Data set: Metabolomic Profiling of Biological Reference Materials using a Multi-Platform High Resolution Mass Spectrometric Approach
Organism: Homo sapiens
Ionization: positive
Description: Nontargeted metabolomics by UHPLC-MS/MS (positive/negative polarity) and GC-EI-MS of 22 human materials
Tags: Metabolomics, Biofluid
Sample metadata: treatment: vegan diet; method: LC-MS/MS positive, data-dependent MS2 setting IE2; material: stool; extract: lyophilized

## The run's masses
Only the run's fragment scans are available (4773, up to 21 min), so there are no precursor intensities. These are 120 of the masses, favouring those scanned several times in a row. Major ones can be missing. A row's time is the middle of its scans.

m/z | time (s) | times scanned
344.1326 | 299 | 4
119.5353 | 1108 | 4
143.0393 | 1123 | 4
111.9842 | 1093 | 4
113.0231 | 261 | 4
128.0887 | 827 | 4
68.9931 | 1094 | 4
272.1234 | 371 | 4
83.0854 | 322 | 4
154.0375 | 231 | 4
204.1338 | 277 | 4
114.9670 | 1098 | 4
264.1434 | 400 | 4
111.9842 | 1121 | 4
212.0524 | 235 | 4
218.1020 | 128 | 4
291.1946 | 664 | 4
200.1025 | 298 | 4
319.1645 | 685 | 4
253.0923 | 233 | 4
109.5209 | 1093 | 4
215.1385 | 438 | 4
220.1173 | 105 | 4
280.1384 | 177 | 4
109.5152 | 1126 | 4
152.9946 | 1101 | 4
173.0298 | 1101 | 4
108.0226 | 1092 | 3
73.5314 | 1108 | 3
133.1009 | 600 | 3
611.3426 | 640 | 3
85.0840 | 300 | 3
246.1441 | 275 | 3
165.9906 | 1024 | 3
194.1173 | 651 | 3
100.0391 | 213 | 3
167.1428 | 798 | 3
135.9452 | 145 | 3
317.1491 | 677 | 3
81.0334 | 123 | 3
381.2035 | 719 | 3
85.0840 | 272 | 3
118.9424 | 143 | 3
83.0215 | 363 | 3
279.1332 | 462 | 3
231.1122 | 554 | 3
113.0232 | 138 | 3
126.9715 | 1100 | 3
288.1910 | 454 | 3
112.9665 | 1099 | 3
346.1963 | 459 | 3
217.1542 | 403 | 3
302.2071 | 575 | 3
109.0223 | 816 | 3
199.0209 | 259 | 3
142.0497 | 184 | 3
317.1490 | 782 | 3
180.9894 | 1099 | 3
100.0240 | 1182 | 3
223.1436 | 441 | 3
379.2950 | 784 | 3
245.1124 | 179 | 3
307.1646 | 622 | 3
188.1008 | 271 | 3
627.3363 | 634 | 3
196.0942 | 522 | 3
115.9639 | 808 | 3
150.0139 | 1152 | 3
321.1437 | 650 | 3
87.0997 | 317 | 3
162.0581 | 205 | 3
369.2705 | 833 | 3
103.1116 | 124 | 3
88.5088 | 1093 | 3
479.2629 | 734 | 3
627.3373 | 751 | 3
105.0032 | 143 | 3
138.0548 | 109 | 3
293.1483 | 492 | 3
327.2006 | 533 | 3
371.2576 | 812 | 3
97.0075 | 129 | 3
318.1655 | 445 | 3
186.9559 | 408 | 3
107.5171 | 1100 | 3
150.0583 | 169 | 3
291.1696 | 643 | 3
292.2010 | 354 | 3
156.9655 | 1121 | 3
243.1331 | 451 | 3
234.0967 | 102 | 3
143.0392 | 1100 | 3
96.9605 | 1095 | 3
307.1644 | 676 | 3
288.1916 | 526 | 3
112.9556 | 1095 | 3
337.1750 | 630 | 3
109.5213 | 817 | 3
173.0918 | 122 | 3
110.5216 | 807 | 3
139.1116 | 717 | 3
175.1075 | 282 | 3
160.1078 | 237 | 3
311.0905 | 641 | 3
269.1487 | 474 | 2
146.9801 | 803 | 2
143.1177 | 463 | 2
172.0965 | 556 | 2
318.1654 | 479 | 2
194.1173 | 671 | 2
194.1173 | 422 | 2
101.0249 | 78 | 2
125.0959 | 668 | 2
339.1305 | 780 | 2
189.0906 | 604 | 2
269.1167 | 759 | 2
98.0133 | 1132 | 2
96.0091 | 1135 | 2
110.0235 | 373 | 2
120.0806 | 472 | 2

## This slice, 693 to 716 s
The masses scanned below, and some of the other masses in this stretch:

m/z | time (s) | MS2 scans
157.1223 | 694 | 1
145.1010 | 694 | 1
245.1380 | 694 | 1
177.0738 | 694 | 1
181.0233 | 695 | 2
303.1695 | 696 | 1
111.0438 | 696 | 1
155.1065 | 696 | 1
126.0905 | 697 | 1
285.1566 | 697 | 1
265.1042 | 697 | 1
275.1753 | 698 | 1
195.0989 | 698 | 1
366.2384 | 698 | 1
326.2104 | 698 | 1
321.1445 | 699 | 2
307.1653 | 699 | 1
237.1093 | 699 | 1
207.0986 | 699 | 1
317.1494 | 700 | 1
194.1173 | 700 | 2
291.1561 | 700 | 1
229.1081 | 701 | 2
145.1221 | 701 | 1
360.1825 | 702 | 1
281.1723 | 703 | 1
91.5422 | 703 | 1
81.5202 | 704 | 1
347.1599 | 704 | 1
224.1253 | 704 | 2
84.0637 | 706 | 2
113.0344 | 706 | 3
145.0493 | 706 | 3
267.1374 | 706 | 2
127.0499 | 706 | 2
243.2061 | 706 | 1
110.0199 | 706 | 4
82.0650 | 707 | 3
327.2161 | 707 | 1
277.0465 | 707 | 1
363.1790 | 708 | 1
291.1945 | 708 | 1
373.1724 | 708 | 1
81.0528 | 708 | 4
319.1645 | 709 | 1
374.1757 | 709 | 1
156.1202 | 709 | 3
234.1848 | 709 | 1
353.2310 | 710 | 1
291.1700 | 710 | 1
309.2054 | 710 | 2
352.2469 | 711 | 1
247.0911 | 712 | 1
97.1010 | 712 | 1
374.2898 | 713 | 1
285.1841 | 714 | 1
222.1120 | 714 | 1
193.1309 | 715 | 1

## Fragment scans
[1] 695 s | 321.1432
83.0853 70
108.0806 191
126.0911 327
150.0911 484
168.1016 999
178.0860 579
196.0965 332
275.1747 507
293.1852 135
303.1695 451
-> Ion formula probably C16H21N2O5+. A better scan would help confirm this.
Peak assignments:
- 83.0853 = C6H11+
- 108.0806 = C7H10N+
- 126.0911 = C7H12NO+
- 150.0911 = C9H12NO+
- 168.1016 = C9H14NO2+
- 178.0860 = C10H12NO2+
- 196.0965 = C10H14NO3+

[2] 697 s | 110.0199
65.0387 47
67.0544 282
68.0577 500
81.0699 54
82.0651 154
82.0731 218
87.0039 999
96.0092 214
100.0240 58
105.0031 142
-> Likely inorganic or metal-containing ion. A better scan would help confirm this.

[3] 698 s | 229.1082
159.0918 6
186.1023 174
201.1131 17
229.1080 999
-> Likely formula C12H12N4O ([M+H]+, ion C12H13N4O+).
Peak assignments:
- 186.1023 = C11H12N3+ (HNCO lost)
- 201.1131 = C11H13N4+ (CO lost)
- 229.1080 = C12H13N4O+ (precursor)
Possible structures for C12H12N4O [M+H]+ (probability):
- 0.39 CC1(C)CC2(C)OC(=N)C1(C#N)C2(C#N)C#N
- 0.61 not listed

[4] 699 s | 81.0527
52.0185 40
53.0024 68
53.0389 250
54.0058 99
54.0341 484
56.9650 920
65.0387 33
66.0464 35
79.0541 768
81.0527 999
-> Not annotated.

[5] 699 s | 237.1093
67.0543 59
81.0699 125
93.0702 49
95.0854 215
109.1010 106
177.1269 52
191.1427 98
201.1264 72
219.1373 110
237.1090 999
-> By mass alone: 109.1010 C8H13+, 95.0854 C7H11+, 93.0702 C7H9+, 81.0699 C6H9+, 67.0543 C5H7+.

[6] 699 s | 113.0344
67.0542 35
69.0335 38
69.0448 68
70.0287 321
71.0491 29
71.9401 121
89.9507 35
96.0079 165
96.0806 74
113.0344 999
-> [M+H]+ of C4H4N2O2; best candidate, uncertain: Uracil, O=c1cc[nH]c(=O)[nH]1.
Peak assignments:
- 69.0448 = C3H5N2+ (CO2 lost)
- 70.0287 = C3H4NO+ (HNCO lost)
- 96.0079 = C4H2NO2+ (NH3 lost)
- 113.0344 = C4H5N2O2+ (precursor)
Possible structures for C4H4N2O2 [M+H]+ (probability):
- 0.63 Uracil, O=c1cc[nH]c(=O)[nH]1
- 0.37 not listed

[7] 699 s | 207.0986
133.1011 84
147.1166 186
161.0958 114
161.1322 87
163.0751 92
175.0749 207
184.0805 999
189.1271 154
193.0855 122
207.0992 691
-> Ion formula probably C10H16NaO3+. The call may need more than this one scan. Some main peaks are unassigned, so the spectrum may be mixed.

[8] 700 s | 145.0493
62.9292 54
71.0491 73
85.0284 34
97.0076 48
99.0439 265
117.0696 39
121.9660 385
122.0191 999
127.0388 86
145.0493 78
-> Ion formula C6H9O4+; adduct and structure open. Some main peaks are unassigned, so the spectrum may be mixed.

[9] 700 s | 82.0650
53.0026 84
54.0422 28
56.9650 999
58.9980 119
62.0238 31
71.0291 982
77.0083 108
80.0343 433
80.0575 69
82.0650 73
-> Ion formula C5H8N+; adduct and structure open. Another ion of the same compound would help confirm this. Some main peaks are unassigned, so the spectrum may be mixed.

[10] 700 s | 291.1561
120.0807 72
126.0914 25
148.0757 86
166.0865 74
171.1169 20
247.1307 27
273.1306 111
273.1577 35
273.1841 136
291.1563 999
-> By mass alone: 126.0914 C7H12NO+, 120.0807 C8H10N+. Often a marker: 120.0807 (phenylalanine immonium); isomers are possible.

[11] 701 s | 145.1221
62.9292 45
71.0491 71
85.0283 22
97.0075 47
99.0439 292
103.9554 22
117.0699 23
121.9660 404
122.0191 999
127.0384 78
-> Likely formula C8H16O2 ([M+H]+, ion C8H17O2+). Some main peaks are unassigned, so the spectrum may be mixed.

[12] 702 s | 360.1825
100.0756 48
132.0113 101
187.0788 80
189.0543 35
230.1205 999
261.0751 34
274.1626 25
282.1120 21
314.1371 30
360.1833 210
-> Ranked ion formulas (unconfirmed): C17H30NO5S+, score 0.37.

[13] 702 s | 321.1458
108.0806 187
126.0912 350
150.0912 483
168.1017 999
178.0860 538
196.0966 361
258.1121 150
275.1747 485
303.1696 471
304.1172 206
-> Ion formula probably C16H26KO4+. Another ion of the same compound would help confirm this. Some main peaks are unassigned, so the spectrum may be mixed.

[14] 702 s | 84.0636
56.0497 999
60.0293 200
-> Likely formula C4H6N2 ([M+H]+, ion C4H7N2+). What was isolated is the M+1 isotope of that ion.

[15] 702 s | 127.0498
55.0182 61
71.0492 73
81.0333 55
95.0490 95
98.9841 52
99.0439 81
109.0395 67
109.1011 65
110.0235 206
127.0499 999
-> Likely Thymine, Cc1cnc(O)nc1O (C5H6N2O2, [M+H]+).

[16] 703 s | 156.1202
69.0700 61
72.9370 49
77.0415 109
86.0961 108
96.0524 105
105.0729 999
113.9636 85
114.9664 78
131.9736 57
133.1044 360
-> No confident match or formula.

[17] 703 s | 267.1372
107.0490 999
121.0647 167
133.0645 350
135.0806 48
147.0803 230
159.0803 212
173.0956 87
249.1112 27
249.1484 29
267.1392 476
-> Ion formula C18H19O2+; adduct and structure open.
Peak assignments:
- 107.0490 = C7H7O+
- 121.0647 = C8H9O+
- 133.0645 = C9H9O+
- 135.0806 = C9H11O+
- 147.0803 = C10H11O+
- 159.0803 = C11H11O+
- 173.0956 = C12H13O+ (C6H6O lost)
- 267.1392 = C18H19O2+ (precursor)

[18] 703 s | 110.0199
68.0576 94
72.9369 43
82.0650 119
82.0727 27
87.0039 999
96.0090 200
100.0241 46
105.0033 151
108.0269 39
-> Likely inorganic or metal-containing ion. A better scan would help confirm this.

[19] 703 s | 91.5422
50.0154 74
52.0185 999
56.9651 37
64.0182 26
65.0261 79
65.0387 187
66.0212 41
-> No confident match or formula.

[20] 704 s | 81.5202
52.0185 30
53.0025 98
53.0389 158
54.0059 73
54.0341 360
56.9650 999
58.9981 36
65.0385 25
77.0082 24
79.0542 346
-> No confident match or formula.

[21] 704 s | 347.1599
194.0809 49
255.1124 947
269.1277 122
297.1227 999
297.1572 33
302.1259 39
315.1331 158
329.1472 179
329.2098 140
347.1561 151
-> Likely formula C18H22N2O5 ([M+H]+, ion C18H23N2O5+).
Peak assignments:
- 194.0809 = C10H12NO3+
- 255.1124 = C15H15N2O2+ (C3H8O3 lost)
- 269.1277 = C16H17N2O2+ (C2H6O3 lost)
- 297.1227 = C17H17N2O3+
- 315.1331 = C17H19N2O4+ (CH4O lost)
- 347.1561 = C18H23N2O5+ (precursor)

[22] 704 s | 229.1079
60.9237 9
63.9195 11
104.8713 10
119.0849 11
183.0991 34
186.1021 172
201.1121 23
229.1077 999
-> Ion formula probably C12H13N4O+.
Peak assignments:
- 119.0849 = C9H11+
- 186.1021 = C11H12N3+ (HNCO lost)
- 229.1077 = C12H13N4O+ (precursor)

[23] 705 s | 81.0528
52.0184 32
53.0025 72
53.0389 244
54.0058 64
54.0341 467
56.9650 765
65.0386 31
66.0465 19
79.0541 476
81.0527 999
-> Not annotated.

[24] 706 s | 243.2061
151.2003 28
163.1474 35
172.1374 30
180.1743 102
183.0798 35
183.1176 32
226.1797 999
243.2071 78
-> Likely formula C13H26N2O2 ([M+H]+, ion C13H27N2O2+).
Peak assignments:
- 180.1743 = C12H22N+ (CH5NO2 lost)
- 226.1797 = C13H24NO2+ (NH3 lost)
- 243.2071 = C13H27N2O2+ (precursor)
Possible structures for C13H26N2O2 [M+H]+ (probability):
- 0.39 tridecanediamide, NC(=O)CCCCCCCCCCCC(N)=O
- 0.61 not listed

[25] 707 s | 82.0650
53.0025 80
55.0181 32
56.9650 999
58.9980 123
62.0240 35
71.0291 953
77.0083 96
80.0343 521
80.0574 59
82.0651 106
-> Ion formula C5H8N+; adduct and structure open. Another ion of the same compound would help confirm this. Some main peaks are unassigned, so the spectrum may be mixed.

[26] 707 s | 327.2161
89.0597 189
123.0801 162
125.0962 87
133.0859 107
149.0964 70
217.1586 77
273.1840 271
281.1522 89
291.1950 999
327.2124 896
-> Ranked ion formulas (unconfirmed): C18H31O5+, score 0.72. Assuming C18H31O5+: assigned product ions: 291.1950 C18H27O3+, 273.1840 C18H25O2+, 217.1586 C15H21O+, 149.0964 C10H13O+, 125.0962 C8H13O+, 123.0801 C8H11O+. Neutral losses: 2 H2O to 291.1950, 3 H2O to 273.1840.

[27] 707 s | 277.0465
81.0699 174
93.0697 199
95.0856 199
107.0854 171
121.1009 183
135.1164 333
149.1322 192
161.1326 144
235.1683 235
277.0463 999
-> By mass alone: 121.1009 C9H13+, 107.0854 C8H11+, 95.0856 C7H11+, 93.0697 C7H9+, 81.0699 C6H9+.

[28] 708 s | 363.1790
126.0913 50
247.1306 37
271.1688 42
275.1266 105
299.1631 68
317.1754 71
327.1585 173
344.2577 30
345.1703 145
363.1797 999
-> Ion formula C20H27O6+; adduct and structure open.
Peak assignments:
- 271.1688 = C18H23O2+ (C2H4O4 lost)
- 275.1266 = C16H19O4+ (C4H8O2 lost)
- 299.1631 = C19H23O3+ (CH2O2 + H2O lost)
- 317.1754 = C19H25O4+ (CH2O2 lost)
- 327.1585 = C20H23O4+ (2 H2O lost)
- 345.1703 = C20H25O5+ (H2O lost)
- 363.1797 = C20H27O6+ (precursor)
Possible structures for C20H26O6 [M+H]+ (probability):
- 0.30 Nodosin, C=C1C(=O)C23CC1CC(O)C2C12COC(O)C1C(C)(C)CCC2OC3=O
- 0.70 not listed

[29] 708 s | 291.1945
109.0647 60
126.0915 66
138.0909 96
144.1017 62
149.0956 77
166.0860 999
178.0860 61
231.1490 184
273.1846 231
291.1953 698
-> Ion formula C18H27O3+; adduct and structure open. A better scan would help confirm this.

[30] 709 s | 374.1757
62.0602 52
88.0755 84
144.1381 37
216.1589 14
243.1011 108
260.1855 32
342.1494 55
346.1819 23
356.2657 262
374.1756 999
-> Neutral losses: CH4O to 342.1494. By mass alone: 144.1381 C8H18NO+, 88.0755 C4H10NO+, 62.0602 C2H8NO+.

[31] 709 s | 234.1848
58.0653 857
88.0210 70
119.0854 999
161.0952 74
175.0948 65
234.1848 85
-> Likely formula C15H23NO ([M+H]+, ion C15H24NO+).
Peak assignments:
- 58.0653 = C3H8N+
- 119.0854 = C9H11+
- 161.0952 = C11H13O+ (C4H11N lost)
- 234.1848 = C15H24NO+ (precursor)

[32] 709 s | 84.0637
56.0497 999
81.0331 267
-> Likely formula C4H6N2 ([M+H]+, ion C4H7N2+). What was isolated is the M+1 isotope of that ion.

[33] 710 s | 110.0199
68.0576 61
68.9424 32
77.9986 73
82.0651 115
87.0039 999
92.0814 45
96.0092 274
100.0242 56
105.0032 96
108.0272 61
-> Likely inorganic or metal-containing ion.

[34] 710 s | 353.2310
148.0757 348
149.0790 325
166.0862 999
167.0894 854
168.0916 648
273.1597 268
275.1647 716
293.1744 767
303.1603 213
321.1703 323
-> No confident match or formula.

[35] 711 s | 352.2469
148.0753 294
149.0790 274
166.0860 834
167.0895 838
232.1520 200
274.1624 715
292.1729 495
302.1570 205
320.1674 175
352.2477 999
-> Not annotated.

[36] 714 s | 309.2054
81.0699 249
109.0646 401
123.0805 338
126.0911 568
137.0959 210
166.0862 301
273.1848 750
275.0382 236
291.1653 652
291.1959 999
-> Ion formula C18H29O4+; adduct and structure open.
Peak assignments:
- 81.0699 = C6H9+
- 109.0646 = C7H9O+
- 123.0805 = C8H11O+
- 137.0959 = C9H13O+
- 273.1848 = C18H25O2+ (2 H2O lost)
- 291.1959 = C18H27O3+ (H2O lost)

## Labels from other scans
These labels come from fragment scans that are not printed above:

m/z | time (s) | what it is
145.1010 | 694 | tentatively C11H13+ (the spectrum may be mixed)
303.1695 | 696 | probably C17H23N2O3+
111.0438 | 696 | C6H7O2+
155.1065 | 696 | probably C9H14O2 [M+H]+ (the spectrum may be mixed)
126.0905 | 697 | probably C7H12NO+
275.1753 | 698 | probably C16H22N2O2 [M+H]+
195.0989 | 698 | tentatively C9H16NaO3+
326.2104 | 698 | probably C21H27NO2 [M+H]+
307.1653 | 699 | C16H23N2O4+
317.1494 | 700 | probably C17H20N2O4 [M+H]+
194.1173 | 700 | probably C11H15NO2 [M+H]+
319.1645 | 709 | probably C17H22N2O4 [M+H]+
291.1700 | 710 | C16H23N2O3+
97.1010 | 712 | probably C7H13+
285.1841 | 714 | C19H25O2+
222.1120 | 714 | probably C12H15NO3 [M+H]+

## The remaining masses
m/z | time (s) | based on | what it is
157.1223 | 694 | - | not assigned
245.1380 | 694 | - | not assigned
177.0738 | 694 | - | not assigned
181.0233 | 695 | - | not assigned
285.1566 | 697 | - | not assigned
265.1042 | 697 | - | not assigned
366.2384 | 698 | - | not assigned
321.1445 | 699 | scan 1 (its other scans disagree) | tentatively C16H21N2O5+
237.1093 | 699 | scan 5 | not assigned
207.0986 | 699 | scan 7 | tentatively C10H16NaO3+ (the spectrum may be mixed)
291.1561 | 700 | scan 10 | not assigned
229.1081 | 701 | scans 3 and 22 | probably C12H12N4O [M+H]+
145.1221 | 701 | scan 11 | probably C8H16O2 [M+H]+ (the spectrum may be mixed)
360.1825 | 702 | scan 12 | not assigned
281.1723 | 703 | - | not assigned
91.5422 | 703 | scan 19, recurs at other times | not assigned (perhaps background, or a peak's tail)
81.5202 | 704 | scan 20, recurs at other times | not assigned (perhaps background, or a peak's tail)
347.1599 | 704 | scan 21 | probably C18H22N2O5 [M+H]+
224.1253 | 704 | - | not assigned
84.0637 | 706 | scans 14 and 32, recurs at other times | perhaps an isotope peak of C4H7N2+ (perhaps background, or a peak's tail)
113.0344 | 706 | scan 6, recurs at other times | tentatively Uracil, C4H4N2O2 [M+H]+ (perhaps background, or a peak's tail)
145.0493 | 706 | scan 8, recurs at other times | probably C6H9O4+ (the spectrum may be mixed) (perhaps background, or a peak's tail)
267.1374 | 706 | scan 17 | C18H19O2+
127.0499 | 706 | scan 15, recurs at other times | likely Thymine, C5H6N2O2 [M+H]+ (perhaps background, or a peak's tail)
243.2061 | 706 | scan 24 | probably C13H26N2O2 [M+H]+
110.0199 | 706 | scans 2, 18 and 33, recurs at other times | probably an inorganic or metal-containing ion (perhaps background, or a peak's tail)
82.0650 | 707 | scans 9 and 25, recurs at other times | probably C5H8N+ (the spectrum may be mixed) (perhaps background, or a peak's tail)
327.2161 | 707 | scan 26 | not assigned
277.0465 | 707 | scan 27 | not assigned
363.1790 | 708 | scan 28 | C20H27O6+
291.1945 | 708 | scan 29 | probably C18H27O3+
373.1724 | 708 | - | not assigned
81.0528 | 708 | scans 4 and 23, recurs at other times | not assigned (perhaps background, or a peak's tail)
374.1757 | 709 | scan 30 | not assigned
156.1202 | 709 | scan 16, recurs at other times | not assigned (perhaps background, or a peak's tail)
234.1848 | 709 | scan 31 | probably C15H23NO [M+H]+
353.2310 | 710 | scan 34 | not assigned
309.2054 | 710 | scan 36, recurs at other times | C18H29O4+ (perhaps background, or a peak's tail)
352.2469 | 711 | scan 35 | not assigned
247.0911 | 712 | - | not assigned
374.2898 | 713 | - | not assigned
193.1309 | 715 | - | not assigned